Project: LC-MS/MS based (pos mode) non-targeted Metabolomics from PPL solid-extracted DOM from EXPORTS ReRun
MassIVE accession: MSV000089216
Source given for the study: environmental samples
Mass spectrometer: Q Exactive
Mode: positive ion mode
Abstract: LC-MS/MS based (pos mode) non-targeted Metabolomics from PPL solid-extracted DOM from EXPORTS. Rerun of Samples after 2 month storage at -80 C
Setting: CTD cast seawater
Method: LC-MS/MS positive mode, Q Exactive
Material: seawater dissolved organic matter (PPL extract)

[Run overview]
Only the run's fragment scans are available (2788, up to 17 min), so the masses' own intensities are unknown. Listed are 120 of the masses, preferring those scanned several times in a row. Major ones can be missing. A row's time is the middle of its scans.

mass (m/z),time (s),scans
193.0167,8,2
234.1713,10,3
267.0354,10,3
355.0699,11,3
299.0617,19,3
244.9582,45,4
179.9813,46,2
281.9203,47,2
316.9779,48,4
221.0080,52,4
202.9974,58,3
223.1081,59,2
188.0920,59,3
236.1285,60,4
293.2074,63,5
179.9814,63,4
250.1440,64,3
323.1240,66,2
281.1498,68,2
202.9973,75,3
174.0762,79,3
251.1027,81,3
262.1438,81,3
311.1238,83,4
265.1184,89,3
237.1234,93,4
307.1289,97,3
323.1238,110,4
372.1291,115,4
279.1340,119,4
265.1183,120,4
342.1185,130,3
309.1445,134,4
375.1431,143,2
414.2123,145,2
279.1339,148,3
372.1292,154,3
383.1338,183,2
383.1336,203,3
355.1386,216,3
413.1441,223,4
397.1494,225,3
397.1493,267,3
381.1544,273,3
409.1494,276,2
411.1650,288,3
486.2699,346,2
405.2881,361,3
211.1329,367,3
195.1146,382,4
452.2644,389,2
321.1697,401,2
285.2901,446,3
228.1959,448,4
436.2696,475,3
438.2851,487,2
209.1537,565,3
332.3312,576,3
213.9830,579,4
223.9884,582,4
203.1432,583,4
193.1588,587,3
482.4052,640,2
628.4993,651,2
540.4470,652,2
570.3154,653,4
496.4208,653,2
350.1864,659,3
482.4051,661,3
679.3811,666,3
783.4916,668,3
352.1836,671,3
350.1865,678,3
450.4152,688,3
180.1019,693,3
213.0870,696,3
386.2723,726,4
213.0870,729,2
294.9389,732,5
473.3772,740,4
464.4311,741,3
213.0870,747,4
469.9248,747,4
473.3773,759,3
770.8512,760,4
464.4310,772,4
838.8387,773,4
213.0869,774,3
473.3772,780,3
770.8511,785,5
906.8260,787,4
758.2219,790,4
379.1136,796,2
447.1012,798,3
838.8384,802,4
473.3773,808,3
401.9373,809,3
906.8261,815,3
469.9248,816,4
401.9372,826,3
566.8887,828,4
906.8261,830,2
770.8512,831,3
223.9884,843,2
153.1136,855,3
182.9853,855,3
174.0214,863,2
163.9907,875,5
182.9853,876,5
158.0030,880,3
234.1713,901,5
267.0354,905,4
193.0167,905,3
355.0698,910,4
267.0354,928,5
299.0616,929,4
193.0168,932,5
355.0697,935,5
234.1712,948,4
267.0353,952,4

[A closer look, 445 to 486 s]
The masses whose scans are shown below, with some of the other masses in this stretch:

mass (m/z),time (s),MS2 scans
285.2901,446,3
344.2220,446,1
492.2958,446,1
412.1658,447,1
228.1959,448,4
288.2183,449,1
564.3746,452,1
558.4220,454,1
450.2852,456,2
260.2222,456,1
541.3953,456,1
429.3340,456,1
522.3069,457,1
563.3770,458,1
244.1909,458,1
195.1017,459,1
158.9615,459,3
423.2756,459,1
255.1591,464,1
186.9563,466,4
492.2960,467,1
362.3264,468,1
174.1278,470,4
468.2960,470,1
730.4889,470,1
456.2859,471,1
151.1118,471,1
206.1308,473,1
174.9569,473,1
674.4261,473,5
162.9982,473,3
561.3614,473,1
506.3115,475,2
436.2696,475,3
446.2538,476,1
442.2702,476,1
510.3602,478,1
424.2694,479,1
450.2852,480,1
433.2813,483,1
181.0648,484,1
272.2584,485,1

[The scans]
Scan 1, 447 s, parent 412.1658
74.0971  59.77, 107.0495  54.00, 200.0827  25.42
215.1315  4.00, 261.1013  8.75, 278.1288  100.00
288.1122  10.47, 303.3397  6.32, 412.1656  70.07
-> Formula C25H21N3O3, ion [M+H]+. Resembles Coelenteramide (OC(Cc1ccc(O)cc1)=Nc1ncc(-c2ccc(O)cc2)nc1Cc1ccccc1) but not peak for peak; possibly an isomer.
Assigned peaks: 412.1656: C25H22N3O3+ precursor | 278.1288: C17H16N3O+ | 200.0827: C11H10N3O+ | 107.0495: C7H7O+

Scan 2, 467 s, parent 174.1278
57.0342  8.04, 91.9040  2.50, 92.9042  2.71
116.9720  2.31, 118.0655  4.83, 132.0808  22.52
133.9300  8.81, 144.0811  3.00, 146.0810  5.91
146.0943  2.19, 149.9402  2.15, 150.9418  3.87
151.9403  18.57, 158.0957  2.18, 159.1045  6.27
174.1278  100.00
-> [M+H]+ of C12H15N, probably 2,2,4-Trimethyl-1,2-dihydroquinoline, CC1=CC(C)(C)Nc2ccccc21.

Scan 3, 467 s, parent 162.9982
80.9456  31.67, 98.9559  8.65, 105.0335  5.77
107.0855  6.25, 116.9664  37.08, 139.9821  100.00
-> Reads as inorganic or metal-containing ion. This scan alone may not settle the call.

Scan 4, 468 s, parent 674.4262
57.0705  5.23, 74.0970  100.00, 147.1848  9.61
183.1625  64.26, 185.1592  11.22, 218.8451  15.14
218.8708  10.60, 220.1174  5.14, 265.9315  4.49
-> Fragments with one fitting formula: 74.0970 C4H12N+, 57.0705 C4H9+. Formula candidates: C38H60NO9+ 0.33.

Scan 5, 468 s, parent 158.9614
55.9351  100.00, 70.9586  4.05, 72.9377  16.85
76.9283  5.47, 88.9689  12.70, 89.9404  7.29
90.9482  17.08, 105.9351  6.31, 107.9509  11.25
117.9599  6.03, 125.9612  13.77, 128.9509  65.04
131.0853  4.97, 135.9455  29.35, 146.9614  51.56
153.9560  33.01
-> Reads as salt cluster ion.

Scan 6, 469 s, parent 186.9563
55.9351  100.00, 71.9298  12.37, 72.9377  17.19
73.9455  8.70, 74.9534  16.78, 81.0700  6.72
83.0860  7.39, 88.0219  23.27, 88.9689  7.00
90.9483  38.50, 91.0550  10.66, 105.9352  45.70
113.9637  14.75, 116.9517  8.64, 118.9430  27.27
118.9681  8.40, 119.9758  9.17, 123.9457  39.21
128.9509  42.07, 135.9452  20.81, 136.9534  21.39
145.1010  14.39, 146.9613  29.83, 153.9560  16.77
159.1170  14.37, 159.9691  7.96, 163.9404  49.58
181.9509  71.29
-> Reads as inorganic or metal-containing ion.

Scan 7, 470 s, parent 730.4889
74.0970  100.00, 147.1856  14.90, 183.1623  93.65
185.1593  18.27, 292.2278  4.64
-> Formula candidates: C42H68NO9+ 0.68. The first would be C42H67NO9 as [M+H]+. Under C42H68NO9+: assigned ions: 292.2278 C18H30NO2+, 74.0970 C4H12N+.

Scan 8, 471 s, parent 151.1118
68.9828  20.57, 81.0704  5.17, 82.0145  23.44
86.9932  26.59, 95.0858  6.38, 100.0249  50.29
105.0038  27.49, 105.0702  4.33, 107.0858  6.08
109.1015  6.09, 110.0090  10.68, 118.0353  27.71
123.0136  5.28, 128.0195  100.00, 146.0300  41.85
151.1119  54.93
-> Composition C10H15O+; not identified further. Some main peaks are unassigned, so the spectrum may be mixed.

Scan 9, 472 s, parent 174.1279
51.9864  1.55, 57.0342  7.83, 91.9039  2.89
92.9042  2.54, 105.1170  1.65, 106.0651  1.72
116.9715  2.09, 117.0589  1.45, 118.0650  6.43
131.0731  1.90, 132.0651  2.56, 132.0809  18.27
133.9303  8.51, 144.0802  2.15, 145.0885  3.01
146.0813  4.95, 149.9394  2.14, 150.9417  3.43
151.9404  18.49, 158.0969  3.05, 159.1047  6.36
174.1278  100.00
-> Composition C12H16N+; not identified further.

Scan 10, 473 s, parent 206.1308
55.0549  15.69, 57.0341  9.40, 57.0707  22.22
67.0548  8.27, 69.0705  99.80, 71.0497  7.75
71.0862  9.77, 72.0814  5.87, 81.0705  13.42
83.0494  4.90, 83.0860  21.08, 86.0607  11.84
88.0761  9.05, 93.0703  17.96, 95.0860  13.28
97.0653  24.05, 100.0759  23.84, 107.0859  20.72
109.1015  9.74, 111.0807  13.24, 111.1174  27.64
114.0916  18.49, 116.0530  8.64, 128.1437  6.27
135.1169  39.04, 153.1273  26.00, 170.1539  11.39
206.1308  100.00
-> Mass differences fit HCl to 170.1539. Fragments with one fitting formula: 153.1273 C10H17O+, 135.1169 C10H15+, 128.1437 C8H18N+, 114.0916 C6H12NO+, 111.1174 C8H15+, 111.0807 C7H11O+, 109.1015 C8H13+, 107.0859 C8H11+, 100.0759 C5H10NO+, 97.0653 C6H9O+, 95.0860 C7H11+, 93.0703 C7H9+, 88.0761 C4H10NO+, 86.0607 C4H8NO+, 83.0860 C6H11+, 81.0705 C6H9+, 72.0814 C4H10N+, 71.0862 C5H11+, 71.0497 C4H7O+, 69.0705 C5H9+, 67.0548 C5H7+, 57.0341 C3H5O+, 55.0549 C4H7+.

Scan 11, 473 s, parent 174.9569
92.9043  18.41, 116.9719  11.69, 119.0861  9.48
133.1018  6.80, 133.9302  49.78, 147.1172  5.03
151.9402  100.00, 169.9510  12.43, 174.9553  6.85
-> Reads as inorganic or metal-containing ion.

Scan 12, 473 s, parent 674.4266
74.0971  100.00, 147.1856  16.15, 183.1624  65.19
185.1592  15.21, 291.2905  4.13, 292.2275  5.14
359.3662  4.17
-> Fragments with one fitting formula: 74.0971 C4H12N+. Formula candidates: C38H60NO9+ 0.33.

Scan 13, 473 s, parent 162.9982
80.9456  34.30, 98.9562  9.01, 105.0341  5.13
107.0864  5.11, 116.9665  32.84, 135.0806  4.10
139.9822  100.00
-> Reads as inorganic or metal-containing ion.

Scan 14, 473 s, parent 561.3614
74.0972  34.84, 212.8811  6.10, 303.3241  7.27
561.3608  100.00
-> Best ion formula, uncertain: C25H49N6O8+.
Chance of each structure for C25H48N6O8 [M+H]+: 0.49 deferoxamine, CC(=O)N(O)CCCCCNC(=O)CCC(=O)N(O)CCCCCNC(=O)CCC(=O)N(O)CCCCCN | 0.51 not listed
Assigned peaks: 561.3608: C25H49N6O8+ precursor | 303.3241: C15H39N6+ | 74.0972: C4H12N+

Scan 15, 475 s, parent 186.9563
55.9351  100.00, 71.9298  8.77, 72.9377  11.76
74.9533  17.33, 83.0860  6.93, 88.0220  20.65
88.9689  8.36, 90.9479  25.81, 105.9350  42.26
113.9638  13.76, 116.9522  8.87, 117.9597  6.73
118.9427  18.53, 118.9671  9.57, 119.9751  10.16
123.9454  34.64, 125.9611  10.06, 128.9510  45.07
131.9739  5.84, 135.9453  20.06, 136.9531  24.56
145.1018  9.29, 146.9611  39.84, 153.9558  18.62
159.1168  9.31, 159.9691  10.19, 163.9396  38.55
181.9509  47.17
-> Reads as inorganic or metal-containing ion.

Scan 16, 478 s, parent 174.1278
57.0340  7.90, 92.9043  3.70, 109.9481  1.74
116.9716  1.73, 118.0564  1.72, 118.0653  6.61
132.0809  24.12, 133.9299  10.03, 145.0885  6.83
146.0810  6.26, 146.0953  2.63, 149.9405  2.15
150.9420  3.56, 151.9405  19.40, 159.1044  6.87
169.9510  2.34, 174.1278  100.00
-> [M+H]+ of C12H15N, probably 2,2,4-Trimethyl-1,2-dihydroquinoline, CC1=CC(C)(C)Nc2ccccc21.

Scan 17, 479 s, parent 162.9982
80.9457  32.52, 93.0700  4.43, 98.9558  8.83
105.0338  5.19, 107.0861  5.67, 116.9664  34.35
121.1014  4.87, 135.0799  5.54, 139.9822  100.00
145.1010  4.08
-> Reads as inorganic or metal-containing ion. This scan alone may not settle the call.

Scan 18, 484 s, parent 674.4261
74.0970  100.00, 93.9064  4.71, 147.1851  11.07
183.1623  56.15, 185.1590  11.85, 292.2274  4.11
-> Formula candidates: C38H60NO9+ 0.60. The first would be C38H59NO9 as [M+H]+. Under C38H60NO9+: peaks explained: 292.2274 C18H30NO2+, 74.0970 C4H12N+.

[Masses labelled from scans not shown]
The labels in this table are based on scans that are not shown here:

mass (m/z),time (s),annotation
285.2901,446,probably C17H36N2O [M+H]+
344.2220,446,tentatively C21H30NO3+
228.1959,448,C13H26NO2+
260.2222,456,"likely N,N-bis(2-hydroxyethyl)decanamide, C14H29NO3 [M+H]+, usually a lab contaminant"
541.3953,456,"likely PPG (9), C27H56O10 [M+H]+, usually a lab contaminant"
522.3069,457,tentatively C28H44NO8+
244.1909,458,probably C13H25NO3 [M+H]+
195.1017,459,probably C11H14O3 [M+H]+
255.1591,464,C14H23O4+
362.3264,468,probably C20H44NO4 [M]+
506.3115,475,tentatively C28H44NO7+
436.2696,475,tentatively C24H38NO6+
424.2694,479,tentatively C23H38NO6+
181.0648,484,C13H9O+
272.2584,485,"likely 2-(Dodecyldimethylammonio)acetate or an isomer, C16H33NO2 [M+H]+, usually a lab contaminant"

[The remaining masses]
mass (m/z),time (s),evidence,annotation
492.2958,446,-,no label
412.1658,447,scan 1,"tentatively Coelenteramide or an isomer, C25H21N3O3 [M+H]+"
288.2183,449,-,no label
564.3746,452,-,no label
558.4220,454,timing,"probably [M+NH4]+ of the molecule that gives 541.3953 (likely PPG (9)), usually a lab contaminant"
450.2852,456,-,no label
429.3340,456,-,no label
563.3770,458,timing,"probably [M+Na]+ of the molecule that gives 541.3953 (likely PPG (9)), usually a lab contaminant"
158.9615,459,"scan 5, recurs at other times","probably a salt cluster ion (perhaps background, or a peak's tail)"
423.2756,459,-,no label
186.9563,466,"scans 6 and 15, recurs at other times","probably an inorganic or metal-containing ion (perhaps background, or a peak's tail)"
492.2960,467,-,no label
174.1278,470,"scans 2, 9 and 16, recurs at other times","likely 2,2,4-Trimethyl-1,2-dihydroquinoline, C12H15N [M+H]+, usually a lab contaminant (perhaps background, or a peak's tail)"
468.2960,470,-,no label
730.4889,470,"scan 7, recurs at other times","no label (perhaps background, or a peak's tail)"
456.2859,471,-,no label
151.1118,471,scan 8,probably C10H15O+ (the spectrum may be mixed)
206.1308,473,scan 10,no label
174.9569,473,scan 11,probably an inorganic or metal-containing ion
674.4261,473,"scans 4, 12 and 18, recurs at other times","no label (perhaps background, or a peak's tail)"
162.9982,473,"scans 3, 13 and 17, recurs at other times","probably an inorganic or metal-containing ion (perhaps background, or a peak's tail)"
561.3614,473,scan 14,tentatively C25H49N6O8+
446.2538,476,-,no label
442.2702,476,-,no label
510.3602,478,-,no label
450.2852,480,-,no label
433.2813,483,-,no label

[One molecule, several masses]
- At 456 s, 3 masses probably come from one molecule, likely PPG (9) (C27H56O10), usually a lab contaminant: 541.3953 [M+H]+, 563.3770 [M+Na]+ and 558.4220 [M+NH4]+.